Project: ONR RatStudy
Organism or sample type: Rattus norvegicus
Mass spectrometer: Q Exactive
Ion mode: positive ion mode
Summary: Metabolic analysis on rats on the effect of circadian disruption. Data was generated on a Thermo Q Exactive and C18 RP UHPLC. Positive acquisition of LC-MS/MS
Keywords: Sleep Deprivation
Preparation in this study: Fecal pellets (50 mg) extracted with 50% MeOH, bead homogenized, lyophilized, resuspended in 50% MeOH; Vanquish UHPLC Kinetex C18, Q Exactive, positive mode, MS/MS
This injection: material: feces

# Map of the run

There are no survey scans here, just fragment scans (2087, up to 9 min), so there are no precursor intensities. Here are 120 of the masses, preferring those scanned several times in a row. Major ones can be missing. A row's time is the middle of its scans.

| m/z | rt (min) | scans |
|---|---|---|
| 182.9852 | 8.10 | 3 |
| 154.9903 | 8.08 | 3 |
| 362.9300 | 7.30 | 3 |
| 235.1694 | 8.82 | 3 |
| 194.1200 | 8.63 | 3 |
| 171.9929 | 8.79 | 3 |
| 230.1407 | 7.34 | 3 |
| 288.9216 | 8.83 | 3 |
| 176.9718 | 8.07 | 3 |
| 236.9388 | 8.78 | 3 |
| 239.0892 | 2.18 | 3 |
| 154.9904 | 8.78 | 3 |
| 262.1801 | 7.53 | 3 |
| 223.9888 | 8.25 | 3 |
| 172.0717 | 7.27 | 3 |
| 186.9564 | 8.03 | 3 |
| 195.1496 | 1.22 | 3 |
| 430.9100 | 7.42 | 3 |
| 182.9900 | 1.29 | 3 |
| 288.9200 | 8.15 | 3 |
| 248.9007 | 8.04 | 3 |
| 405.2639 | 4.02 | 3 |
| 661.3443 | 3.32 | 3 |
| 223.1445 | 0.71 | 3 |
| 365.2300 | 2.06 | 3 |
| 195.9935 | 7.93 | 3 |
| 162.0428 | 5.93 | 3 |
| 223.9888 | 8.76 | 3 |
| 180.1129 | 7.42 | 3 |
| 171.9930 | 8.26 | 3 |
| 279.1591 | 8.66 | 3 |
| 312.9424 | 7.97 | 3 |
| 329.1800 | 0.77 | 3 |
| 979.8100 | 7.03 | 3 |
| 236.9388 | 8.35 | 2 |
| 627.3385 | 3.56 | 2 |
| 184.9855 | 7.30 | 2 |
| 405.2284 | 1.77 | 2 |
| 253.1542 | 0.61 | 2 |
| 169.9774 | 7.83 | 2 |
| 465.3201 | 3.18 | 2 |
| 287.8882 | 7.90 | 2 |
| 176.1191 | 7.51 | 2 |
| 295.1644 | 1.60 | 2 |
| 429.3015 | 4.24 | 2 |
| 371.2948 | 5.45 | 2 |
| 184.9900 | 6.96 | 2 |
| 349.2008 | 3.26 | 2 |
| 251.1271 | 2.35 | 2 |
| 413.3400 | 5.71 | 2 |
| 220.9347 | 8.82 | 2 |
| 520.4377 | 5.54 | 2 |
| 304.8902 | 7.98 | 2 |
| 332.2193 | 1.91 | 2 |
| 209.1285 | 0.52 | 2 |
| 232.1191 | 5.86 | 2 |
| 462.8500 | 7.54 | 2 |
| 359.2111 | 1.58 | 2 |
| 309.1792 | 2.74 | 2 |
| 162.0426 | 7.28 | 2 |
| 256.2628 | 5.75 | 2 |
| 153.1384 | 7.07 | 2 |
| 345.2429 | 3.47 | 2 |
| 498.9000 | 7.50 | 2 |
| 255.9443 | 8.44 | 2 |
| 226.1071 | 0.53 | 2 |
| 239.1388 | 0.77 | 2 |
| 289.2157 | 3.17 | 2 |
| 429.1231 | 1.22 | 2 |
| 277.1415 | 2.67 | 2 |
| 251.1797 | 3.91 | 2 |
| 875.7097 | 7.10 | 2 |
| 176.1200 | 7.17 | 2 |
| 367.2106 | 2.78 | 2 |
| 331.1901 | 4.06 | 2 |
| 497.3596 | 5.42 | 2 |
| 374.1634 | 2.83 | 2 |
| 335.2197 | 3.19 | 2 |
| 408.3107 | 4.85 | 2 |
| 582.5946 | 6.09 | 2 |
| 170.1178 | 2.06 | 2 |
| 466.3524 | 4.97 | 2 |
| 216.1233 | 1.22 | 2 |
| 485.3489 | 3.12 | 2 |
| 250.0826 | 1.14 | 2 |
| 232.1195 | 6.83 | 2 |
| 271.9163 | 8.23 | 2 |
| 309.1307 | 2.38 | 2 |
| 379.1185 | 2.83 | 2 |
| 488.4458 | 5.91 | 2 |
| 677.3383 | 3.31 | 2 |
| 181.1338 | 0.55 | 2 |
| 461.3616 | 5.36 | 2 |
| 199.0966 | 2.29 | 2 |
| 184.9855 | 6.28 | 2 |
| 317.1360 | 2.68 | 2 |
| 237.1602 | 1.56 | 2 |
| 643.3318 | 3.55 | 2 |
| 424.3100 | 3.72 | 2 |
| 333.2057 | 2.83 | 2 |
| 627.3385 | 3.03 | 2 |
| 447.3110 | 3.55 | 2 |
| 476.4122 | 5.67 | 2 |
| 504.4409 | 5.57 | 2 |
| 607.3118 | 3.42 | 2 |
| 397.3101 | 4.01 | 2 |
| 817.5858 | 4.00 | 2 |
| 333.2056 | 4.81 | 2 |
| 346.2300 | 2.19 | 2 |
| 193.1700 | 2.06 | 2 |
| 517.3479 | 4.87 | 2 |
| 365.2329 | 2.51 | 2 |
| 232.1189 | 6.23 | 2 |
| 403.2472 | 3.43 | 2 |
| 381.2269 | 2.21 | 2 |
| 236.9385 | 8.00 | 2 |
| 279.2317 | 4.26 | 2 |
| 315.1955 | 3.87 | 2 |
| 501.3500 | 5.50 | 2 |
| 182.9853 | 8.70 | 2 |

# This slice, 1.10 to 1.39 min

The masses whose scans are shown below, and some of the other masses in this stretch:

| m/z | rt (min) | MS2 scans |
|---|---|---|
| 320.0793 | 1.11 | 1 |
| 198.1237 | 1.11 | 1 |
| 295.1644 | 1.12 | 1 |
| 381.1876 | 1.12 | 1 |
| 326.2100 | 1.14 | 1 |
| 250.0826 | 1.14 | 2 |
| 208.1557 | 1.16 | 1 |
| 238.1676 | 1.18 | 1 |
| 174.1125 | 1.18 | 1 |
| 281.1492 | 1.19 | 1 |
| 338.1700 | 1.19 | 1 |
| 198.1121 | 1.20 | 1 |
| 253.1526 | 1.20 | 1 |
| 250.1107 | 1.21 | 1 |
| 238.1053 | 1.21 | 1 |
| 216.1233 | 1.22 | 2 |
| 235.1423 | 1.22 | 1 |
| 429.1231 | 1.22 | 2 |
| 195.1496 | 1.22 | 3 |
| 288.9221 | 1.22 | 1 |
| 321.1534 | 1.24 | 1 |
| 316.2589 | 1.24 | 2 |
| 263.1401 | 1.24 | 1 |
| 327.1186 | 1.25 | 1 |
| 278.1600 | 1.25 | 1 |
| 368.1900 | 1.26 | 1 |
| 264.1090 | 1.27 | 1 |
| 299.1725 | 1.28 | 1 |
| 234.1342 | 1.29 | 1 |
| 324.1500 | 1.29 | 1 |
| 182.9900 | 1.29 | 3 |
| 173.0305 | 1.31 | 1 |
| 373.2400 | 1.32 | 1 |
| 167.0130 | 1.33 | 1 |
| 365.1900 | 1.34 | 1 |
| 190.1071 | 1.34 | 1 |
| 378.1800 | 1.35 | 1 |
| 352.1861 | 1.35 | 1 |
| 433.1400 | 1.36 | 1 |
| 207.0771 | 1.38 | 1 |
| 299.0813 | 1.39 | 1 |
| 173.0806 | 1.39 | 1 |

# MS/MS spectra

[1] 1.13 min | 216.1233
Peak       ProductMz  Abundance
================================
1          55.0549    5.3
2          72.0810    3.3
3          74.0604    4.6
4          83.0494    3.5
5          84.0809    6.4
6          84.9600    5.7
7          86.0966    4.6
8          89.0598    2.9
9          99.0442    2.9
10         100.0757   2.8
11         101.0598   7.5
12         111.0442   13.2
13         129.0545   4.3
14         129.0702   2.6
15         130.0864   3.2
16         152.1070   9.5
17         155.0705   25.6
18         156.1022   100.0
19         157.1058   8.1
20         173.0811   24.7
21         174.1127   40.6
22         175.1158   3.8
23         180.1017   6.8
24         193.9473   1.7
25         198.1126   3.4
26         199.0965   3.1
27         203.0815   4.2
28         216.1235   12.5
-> Likely formula C10H17NO4 ([M+H]+, ion C10H18NO4+). (p = 0.87).
Peak assignments:
55.0549 C4H7+
74.0604 C3H8NO+
84.0809 C5H10N+
86.0966 C5H12N+
101.0598 C5H9O2+
111.0442 C6H7O2+
129.0545 C6H9O3+ (loss of C4H9NO)
152.1070 C9H14NO+ (loss of CH2O2 + H2O)
155.0705 C8H11O3+ (loss of C2H7NO)
156.1022 C8H14NO2+ (loss of C2H4O2)
173.0811 C8H13O4+ (loss of C2H5N)
174.1127 C8H16NO3+ (loss of C2H2O)
180.1017 C10H14NO2+ (loss of 2 H2O)
216.1235 C10H18NO4+ (precursor)

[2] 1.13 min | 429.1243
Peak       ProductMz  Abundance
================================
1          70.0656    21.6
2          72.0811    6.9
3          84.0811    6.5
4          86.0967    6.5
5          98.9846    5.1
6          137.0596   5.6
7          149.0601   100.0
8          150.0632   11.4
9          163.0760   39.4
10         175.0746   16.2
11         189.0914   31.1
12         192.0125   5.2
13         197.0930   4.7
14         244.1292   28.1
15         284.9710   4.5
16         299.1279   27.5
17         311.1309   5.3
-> By mass alone: 86.0967 C5H12N+, 84.0811 C5H10N+, 72.0811 C4H10N+, 70.0656 C4H8N+. Commonly read as 70.0656 (proline immonium), though other structures fit.

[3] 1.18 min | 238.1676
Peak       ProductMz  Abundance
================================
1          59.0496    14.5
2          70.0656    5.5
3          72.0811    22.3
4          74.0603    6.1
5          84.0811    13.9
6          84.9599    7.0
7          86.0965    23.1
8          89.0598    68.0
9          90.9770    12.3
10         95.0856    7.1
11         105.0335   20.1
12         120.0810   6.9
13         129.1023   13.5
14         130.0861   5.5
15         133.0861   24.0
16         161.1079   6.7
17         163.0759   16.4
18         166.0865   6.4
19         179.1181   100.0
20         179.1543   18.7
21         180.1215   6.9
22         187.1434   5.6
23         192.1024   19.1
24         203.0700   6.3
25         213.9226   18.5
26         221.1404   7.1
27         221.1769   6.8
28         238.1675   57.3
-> Best ion formula, uncertain: C11H20N5O+. This spectrum alone may not be enough to confirm it. (p = 0.53).
Peak assignments:
59.0496 C3H7O+
70.0656 C4H8N+
72.0811 C4H10N+
74.0603 C3H8NO+
84.0811 C5H10N+
86.0965 C5H12N+
95.0856 C7H11+
105.0335 C7H5O+
120.0810 C8H10N+
129.1023 C6H13N2O+
161.1079 C10H13N2+ (loss of CH7N3O)
179.1181 C10H15N2O+ (loss of CH5N3)
238.1675 C11H20N5O+ (precursor)
Possible structures for C11H19N5O [M+H]+ (probability):
Argvalin, CC(C)c1ncc(CCCN=C(N)N)[nH]c1=O (0.25)
something else (0.75)

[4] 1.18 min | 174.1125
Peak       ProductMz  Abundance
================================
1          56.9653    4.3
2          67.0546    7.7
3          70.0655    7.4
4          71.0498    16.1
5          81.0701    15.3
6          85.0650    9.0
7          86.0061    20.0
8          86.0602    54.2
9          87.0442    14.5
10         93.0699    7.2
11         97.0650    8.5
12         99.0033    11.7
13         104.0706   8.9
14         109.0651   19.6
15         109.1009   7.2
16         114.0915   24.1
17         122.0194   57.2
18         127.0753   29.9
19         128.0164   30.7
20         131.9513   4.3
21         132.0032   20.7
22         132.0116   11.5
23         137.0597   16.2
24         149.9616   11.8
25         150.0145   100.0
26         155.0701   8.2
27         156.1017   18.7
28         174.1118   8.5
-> Best ion formula, uncertain: C8H16NO3+. Some main peaks are unassigned, so the spectrum may be mixed.

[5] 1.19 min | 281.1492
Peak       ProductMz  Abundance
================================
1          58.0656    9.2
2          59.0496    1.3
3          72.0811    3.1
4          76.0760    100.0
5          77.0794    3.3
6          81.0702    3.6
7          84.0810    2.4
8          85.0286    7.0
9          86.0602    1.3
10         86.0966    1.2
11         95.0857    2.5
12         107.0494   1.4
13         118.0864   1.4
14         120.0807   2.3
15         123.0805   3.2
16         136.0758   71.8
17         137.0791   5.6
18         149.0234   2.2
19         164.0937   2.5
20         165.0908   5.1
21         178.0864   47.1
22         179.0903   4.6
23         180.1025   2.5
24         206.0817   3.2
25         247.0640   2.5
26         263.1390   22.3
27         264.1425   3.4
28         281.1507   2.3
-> Likely formula C14H20N2O4 ([M+H]+, ion C14H21N2O4+). (p = 0.97).
Peak assignments:
58.0656 C3H8N+
76.0760 C3H10NO+
85.0286 C4H5O2+
136.0758 C8H10NO+
165.0908 C10H13O2+
178.0864 C10H12NO2+
263.1390 C14H19N2O3+ (loss of H2O)
281.1507 C14H21N2O4+ (precursor)

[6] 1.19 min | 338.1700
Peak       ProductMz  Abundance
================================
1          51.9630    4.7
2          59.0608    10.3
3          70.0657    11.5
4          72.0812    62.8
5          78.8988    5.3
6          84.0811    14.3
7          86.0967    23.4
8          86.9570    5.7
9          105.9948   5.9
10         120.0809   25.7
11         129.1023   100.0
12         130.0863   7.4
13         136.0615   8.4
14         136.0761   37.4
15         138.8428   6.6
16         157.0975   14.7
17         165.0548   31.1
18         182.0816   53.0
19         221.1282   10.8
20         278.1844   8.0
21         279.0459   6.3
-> Likely formula C16H23N3O5 ([M+H]+, ion C16H24N3O5+). (p = 0.98).
Peak assignments:
59.0608 C2H7N2+
70.0657 C4H8N+
72.0812 C4H10N+
84.0811 C5H10N+
86.0967 C5H12N+
120.0809 C8H10N+
129.1023 C6H13N2O+
130.0863 C6H12NO2+
136.0615 C4H10NO4+
136.0761 C8H10NO+
157.0975 C7H13N2O2+
165.0548 C9H9O3+
182.0816 C9H12NO3+
221.1282 C12H17N2O2+
Possible structures for C16H23N3O5 [M+H]+ (probability):
Gly-Val-Tyr, CC(C)C(NC(=O)CN)C(=O)NC(Cc1ccc(O)cc1)C(=O)O (0.19)
Val-Gly-Tyr, CC(C)C(N)C(=O)NCC(=O)NC(Cc1ccc(O)cc1)C(=O)O (0.04)
something else (0.77)

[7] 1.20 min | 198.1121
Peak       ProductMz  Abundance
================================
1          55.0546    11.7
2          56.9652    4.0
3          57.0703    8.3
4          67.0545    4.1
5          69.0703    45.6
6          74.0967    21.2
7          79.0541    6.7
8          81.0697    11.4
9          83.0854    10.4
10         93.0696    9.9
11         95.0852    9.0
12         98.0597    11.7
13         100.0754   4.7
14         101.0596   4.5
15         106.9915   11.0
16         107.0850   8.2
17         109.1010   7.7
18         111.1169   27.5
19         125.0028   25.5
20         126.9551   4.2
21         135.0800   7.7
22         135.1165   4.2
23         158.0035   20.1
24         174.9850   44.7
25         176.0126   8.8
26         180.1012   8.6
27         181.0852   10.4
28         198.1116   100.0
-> Best ion formula, uncertain: C10H16NO3+. (p = 0.78).
Peak assignments:
55.0546 C4H7+
57.0703 C4H9+
67.0545 C5H7+
69.0703 C5H9+
74.0967 C4H12N+
79.0541 C6H7+
81.0697 C6H9+
83.0854 C6H11+
93.0696 C7H9+
95.0852 C7H11+
98.0597 C5H8NO+
100.0754 C5H10NO+ (loss of C5H6O2)
101.0596 C5H9O2+ (loss of C5H7NO)
107.0850 C8H11+ (loss of C2H5NO3)
109.1010 C8H13+ (loss of C2H3NO3)
111.1169 C8H15+ (loss of C2HNO3)
135.0800 C9H11O+ (loss of CH5NO2)
180.1012 C10H14NO2+ (loss of H2O)
181.0852 C10H13O3+ (loss of NH3)
198.1116 C10H16NO3+ (precursor)

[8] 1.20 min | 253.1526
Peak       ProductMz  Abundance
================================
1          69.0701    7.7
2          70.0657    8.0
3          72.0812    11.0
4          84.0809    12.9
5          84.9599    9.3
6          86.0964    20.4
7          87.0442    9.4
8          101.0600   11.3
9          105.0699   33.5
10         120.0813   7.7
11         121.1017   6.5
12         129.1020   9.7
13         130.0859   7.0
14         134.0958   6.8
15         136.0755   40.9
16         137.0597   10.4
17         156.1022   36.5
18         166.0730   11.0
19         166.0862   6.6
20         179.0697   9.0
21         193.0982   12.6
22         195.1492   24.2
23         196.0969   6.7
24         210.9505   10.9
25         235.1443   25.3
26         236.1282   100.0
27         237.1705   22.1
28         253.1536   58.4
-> Best ion formula, uncertain: C11H22N2NaO3+. A better scan would help confirm this. (p = 0.71).
Peak assignments:
69.0701 C5H9+
70.0657 C4H8N+
72.0812 C4H10N+
84.0809 C5H10N+
86.0964 C5H12N+
87.0442 C4H7O2+
101.0600 C5H9O2+
105.0699 C8H9+
120.0813 C8H10N+
121.1017 C9H13+
129.1020 C6H13N2O+
130.0859 C6H12NO2+
134.0958 C9H12N+
136.0755 C8H10NO+
137.0597 C8H9O2+
156.1022 C8H14NO2+ (loss of C3H8NNaO)
166.0862 C9H12NO2+
195.1492 C11H19N2O+
253.1536 C11H22N2NaO3+ (precursor)

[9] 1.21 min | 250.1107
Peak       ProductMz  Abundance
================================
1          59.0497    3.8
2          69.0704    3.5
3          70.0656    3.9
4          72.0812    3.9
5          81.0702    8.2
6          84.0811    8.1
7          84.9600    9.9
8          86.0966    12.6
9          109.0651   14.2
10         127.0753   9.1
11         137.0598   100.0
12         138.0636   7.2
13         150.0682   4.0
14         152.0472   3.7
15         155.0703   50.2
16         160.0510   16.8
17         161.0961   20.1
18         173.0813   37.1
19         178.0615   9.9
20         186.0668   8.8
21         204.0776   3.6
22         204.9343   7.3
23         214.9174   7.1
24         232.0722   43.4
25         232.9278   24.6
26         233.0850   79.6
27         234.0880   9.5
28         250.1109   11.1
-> Likely formula C10H16O4S ([M+NH4]+, ion C10H20NO4S+). (p = 0.81).
Peak assignments:
81.0702 C6H9+
109.0651 C7H9O+
127.0753 C7H11O2+
137.0598 C8H9O2+
155.0703 C8H11O3+
173.0813 C8H13O4+ (loss of C2H7NS)
233.0850 C10H17O4S+ (loss of NH3)
250.1109 C10H20NO4S+ (precursor)

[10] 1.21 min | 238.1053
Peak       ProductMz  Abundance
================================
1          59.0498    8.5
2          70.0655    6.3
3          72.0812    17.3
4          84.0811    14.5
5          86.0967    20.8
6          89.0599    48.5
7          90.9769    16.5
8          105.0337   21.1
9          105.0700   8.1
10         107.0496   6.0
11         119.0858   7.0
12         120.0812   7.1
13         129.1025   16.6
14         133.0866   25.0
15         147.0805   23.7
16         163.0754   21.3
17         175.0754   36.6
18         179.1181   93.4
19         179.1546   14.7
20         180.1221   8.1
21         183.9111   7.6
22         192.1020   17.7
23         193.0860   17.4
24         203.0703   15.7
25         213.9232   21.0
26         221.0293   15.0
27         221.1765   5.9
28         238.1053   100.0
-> Elutes with scan 1, and together they fit one molecule, C10H17NO4, as [M+H]+ there and [M+Na]+ here. The ion is then C10H17NNaO4+.

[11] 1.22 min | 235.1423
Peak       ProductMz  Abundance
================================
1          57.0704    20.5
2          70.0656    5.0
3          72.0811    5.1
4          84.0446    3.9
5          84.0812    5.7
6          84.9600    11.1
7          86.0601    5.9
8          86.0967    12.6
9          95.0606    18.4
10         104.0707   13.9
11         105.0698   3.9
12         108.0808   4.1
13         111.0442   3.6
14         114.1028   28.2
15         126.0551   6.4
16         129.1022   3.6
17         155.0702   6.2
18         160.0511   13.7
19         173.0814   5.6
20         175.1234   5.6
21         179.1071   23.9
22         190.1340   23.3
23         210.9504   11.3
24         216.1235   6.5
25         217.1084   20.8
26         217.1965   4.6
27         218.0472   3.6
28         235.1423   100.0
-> By mass alone: 108.0808 C7H10N+, 105.0698 C8H9+, 104.0707 C4H10NO2+, 95.0606 C5H7N2+, 86.0967 C5H12N+, 86.0601 C4H8NO+, 84.0812 C5H10N+, 84.0446 C4H6NO+, 72.0811 C4H10N+, 70.0656 C4H8N+, 57.0704 C4H9+. Commonly read as 86.0967 (leucine or isoleucine immonium), 84.0812 (lysine or pipecolate immonium), 70.0656 (proline immonium), though other structures fit.

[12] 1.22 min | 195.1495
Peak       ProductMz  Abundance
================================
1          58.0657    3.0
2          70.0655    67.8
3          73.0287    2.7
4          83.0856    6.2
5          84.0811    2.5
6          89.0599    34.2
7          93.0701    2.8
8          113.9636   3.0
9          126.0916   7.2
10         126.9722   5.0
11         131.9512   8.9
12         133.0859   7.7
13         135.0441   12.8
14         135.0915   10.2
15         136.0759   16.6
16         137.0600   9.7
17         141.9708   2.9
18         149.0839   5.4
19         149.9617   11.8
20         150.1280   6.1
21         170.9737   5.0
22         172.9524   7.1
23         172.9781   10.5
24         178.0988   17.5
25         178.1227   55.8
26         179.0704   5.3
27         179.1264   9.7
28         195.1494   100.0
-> Likely formula C11H15NO ([M+NH4]+, ion C11H19N2O+). A better scan would help confirm this. (p = 0.80).
Peak assignments:
58.0657 C3H8N+
70.0655 C4H8N+
83.0856 C6H11+
93.0701 C7H9+
126.0916 C7H12NO+ (loss of C4H7N)
135.0915 C8H11N2+ (loss of C3H8O)
136.0759 C8H10NO+ (loss of C3H9N)
150.1280 C10H16N+ (loss of CH3NO)
178.1227 C11H16NO+ (loss of NH3)
195.1494 C11H19N2O+ (precursor)

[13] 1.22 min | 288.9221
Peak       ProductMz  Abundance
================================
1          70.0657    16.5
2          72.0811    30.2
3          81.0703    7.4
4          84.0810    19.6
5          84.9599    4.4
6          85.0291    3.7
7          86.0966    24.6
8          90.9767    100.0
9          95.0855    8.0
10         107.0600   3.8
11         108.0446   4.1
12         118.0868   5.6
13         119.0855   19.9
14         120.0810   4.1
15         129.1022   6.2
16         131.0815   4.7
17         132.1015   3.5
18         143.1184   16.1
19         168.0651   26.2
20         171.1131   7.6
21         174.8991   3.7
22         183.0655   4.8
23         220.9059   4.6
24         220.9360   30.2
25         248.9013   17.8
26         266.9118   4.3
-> Likely inorganic or metal-containing ion. A better scan would help confirm this. (p = 0.78)

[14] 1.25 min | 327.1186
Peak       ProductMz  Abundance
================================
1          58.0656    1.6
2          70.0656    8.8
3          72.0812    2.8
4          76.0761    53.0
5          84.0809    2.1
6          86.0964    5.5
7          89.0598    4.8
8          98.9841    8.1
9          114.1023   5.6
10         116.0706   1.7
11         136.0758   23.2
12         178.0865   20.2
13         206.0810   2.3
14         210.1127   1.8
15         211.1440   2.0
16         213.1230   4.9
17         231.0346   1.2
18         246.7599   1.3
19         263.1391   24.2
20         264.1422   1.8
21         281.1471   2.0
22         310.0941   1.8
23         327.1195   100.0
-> Formula candidates: C14H19N2O7+ 0.87. Top candidate: [M+H]+ of C14H18N2O7. If C14H19N2O7+: fragment formulas: 213.1230 C10H17N2O3+, 206.0810 C11H12NO3+, 178.0865 C10H12NO2+, 136.0758 C8H10NO+, 89.0598 C4H9O2+, 86.0964 C5H12N+, 84.0809 C5H10N+, 76.0761 C3H10NO+, 72.0812 C4H10N+, 70.0656 C4H8N+.

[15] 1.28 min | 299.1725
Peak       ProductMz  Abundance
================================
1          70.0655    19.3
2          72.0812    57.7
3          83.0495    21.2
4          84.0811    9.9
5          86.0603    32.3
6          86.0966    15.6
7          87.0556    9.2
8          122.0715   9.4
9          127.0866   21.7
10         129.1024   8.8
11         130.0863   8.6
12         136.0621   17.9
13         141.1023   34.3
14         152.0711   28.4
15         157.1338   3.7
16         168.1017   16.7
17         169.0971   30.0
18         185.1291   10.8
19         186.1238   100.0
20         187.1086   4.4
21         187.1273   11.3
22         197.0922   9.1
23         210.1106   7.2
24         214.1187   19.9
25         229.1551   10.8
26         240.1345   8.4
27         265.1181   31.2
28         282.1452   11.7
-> Best ion formula, uncertain: C16H24N2NaO2+. This ion alone may not settle the call. (p = 0.76).
Peak assignments:
70.0655 C4H8N+
72.0812 C4H10N+
83.0495 C5H7O+
84.0811 C5H10N+
86.0603 C4H8NO+
86.0966 C5H12N+
87.0556 C3H7N2O+
127.0866 C6H11N2O+
129.1024 C6H13N2O+
130.0863 C6H12NO2+
136.0621 C7H8N2O+•
141.1023 C7H13N2O+
152.0711 C8H10NO2+
168.1017 C9H14NO2+
169.0971 C8H13N2O2+
187.1086 C11H16NaO+
229.1551 C14H22NaO+ (loss of C2H2N2O)
240.1345 C14H19NNaO+ (loss of C2H5NO)
282.1452 C16H21NNaO2+ (loss of NH3)

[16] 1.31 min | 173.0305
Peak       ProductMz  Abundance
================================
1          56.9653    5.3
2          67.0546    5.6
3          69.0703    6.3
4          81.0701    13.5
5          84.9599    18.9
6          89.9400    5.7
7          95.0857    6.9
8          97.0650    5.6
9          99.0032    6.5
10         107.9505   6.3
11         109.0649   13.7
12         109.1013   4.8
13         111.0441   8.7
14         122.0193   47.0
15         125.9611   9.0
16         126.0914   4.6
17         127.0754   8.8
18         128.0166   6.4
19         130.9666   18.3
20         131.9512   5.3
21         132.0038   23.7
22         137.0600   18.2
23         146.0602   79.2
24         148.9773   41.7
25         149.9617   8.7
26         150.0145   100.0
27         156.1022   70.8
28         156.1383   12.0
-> Unknown.

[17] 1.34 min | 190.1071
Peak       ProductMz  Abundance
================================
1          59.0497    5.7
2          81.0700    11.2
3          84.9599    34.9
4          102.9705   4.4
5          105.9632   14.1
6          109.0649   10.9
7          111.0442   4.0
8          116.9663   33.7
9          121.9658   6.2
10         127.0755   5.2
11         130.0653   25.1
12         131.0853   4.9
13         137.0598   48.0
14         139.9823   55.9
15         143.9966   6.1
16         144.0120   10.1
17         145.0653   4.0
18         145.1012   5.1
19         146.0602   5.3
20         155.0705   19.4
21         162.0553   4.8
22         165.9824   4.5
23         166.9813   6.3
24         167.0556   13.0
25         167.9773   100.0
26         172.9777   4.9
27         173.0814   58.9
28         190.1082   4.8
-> Likely formula C8H12O4 ([M+NH4]+, ion C8H16NO4+). Some main peaks are unassigned, so the spectrum may be mixed.

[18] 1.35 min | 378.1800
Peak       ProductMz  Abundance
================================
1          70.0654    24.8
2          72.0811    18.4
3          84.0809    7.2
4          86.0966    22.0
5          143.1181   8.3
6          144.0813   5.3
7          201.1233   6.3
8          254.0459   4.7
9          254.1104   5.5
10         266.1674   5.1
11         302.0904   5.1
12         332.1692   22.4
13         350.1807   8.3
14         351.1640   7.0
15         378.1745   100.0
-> By mass alone: 144.0813 C10H10N+, 86.0966 C5H12N+, 84.0809 C5H10N+, 72.0811 C4H10N+, 70.0654 C4H8N+. Commonly read as 86.0966 (leucine or isoleucine immonium), 84.0809 (lysine or pipecolate immonium), 70.0654 (proline immonium), though other structures fit.

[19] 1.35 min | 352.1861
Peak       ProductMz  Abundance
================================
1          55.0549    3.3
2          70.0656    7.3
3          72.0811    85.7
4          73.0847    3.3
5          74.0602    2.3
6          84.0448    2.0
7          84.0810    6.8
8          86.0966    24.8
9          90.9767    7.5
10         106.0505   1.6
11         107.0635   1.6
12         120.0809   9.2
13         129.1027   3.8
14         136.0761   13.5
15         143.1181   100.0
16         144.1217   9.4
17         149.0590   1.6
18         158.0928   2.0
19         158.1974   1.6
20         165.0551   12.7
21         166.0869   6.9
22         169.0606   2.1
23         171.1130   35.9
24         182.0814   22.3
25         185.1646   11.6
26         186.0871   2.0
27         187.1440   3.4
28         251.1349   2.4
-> Likely formula C17H25N3O5 ([M+H]+, ion C17H26N3O5+). (p = 0.97).
Peak assignments:
70.0656 C4H8N+
72.0811 C4H10N+
84.0810 C5H10N+
86.0966 C5H12N+
120.0809 C8H10N+
136.0761 C8H10NO+
143.1181 C7H15N2O+
165.0551 C9H9O3+
166.0869 C9H12NO2+
171.1130 C8H15N2O2+
182.0814 C9H12NO3+
185.1646 C10H21N2O+
Possible structures for C17H25N3O5 [M+H]+ (probability):
Ala-Val-Tyr, CC(N)C(=O)NC(C(=O)NC(Cc1ccc(O)cc1)C(=O)O)C(C)C (0.51)
Val-Ala-Tyr, CC(NC(=O)C(N)C(C)C)C(=O)NC(Cc1ccc(O)cc1)C(=O)O (0.10)
Gly-Leu-Tyr, CC(C)CC(NC(=O)CN)C(=O)NC(Cc1ccc(O)cc1)C(=O)O (0.08)
something else (0.31)

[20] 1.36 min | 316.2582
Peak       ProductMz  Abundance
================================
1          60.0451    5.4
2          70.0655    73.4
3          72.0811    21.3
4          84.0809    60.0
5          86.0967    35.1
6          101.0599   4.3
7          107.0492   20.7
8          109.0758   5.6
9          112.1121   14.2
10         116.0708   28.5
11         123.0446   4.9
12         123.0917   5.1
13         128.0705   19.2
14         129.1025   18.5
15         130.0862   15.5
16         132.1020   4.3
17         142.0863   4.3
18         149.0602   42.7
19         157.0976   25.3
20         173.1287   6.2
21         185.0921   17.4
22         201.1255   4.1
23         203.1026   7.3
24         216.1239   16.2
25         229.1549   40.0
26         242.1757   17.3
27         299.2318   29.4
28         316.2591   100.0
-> Best ion formula, uncertain: C16H34N3O3+. (p = 0.51).
Peak assignments:
60.0451 C2H6NO+
70.0655 C4H8N+
72.0811 C4H10N+
84.0809 C5H10N+
86.0967 C5H12N+
101.0599 C5H9O2+
107.0492 C7H7O+
109.0758 C6H9N2+
112.1121 C7H14N+
116.0708 C5H10NO2+
123.0446 C7H7O2+
123.0917 C7H11N2+
128.0705 C6H10NO2+
129.1025 C6H13N2O+
130.0862 C6H12NO2+
132.1020 C6H14NO2+
142.0863 C7H12NO2+
149.0602 C9H9O2+
157.0976 C7H13N2O2+
173.1287 C8H17N2O2+
229.1549 C11H21N2O3+ (loss of C5H13N)
242.1757 C13H24NO3+ (loss of C3H10N2)
299.2318 C16H31N2O3+ (loss of NH3)
316.2591 C16H34N3O3+ (precursor)

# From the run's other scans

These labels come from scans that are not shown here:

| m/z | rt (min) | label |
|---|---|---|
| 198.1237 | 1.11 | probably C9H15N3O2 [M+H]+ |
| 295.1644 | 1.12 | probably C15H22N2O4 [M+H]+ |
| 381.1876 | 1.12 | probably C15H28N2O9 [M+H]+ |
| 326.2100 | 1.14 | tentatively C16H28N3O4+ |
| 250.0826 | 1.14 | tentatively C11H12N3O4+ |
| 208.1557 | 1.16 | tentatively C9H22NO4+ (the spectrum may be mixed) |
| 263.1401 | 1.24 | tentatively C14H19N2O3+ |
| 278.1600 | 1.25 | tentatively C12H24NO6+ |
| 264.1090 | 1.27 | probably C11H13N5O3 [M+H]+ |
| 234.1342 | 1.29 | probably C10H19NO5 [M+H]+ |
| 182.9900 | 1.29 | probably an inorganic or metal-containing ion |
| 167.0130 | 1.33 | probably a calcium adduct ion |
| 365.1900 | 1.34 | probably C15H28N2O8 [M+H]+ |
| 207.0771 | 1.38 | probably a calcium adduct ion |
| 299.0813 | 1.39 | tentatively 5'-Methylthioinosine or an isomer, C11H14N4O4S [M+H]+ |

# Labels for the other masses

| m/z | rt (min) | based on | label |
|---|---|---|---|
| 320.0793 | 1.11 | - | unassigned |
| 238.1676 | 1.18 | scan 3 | tentatively C11H20N5O+ |
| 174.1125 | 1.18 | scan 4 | tentatively C8H16NO3+ (the spectrum may be mixed) |
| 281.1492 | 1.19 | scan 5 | probably C14H20N2O4 [M+H]+ |
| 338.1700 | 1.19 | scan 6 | probably C16H23N3O5 [M+H]+ |
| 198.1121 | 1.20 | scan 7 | tentatively C10H16NO3+ |
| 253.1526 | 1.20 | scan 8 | tentatively C11H22N2NaO3+ |
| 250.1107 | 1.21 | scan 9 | probably C10H16O4S [M+NH4]+ |
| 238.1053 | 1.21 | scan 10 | tentatively C10H17NNaO4+ |
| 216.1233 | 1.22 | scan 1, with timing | probably [M+H-H2O]+ of the molecule that gives 234.1342 (C10H19NO5) |
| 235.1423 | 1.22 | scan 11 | unassigned |
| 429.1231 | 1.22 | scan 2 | unassigned |
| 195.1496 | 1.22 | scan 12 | probably C11H15NO [M+NH4]+ |
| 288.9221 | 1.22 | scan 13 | probably an inorganic or metal-containing ion |
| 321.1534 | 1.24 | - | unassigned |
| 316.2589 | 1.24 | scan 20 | tentatively C16H34N3O3+ |
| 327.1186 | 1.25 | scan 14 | unassigned |
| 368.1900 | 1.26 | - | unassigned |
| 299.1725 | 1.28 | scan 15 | tentatively C16H24N2NaO2+ |
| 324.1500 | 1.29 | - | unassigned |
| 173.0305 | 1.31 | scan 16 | unassigned |
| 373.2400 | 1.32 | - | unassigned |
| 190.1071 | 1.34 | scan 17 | probably C8H12O4 [M+NH4]+ (the spectrum may be mixed) |
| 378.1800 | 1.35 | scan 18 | unassigned |
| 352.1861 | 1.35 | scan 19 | probably C17H25N3O5 [M+H]+ |
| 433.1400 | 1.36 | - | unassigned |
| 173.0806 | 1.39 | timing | probably [M+H]+ of the molecule that gives 190.1071 (C8H12O4) |

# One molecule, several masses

- At 1.29 min, 2 masses probably come from one molecule, C10H19NO5: 234.1342 [M+H]+ and 216.1233 [M+H-H2O]+.
- At 1.34 min, 2 masses probably come from one molecule, C8H12O4: 190.1071 [M+NH4]+ and 173.0806 [M+H]+.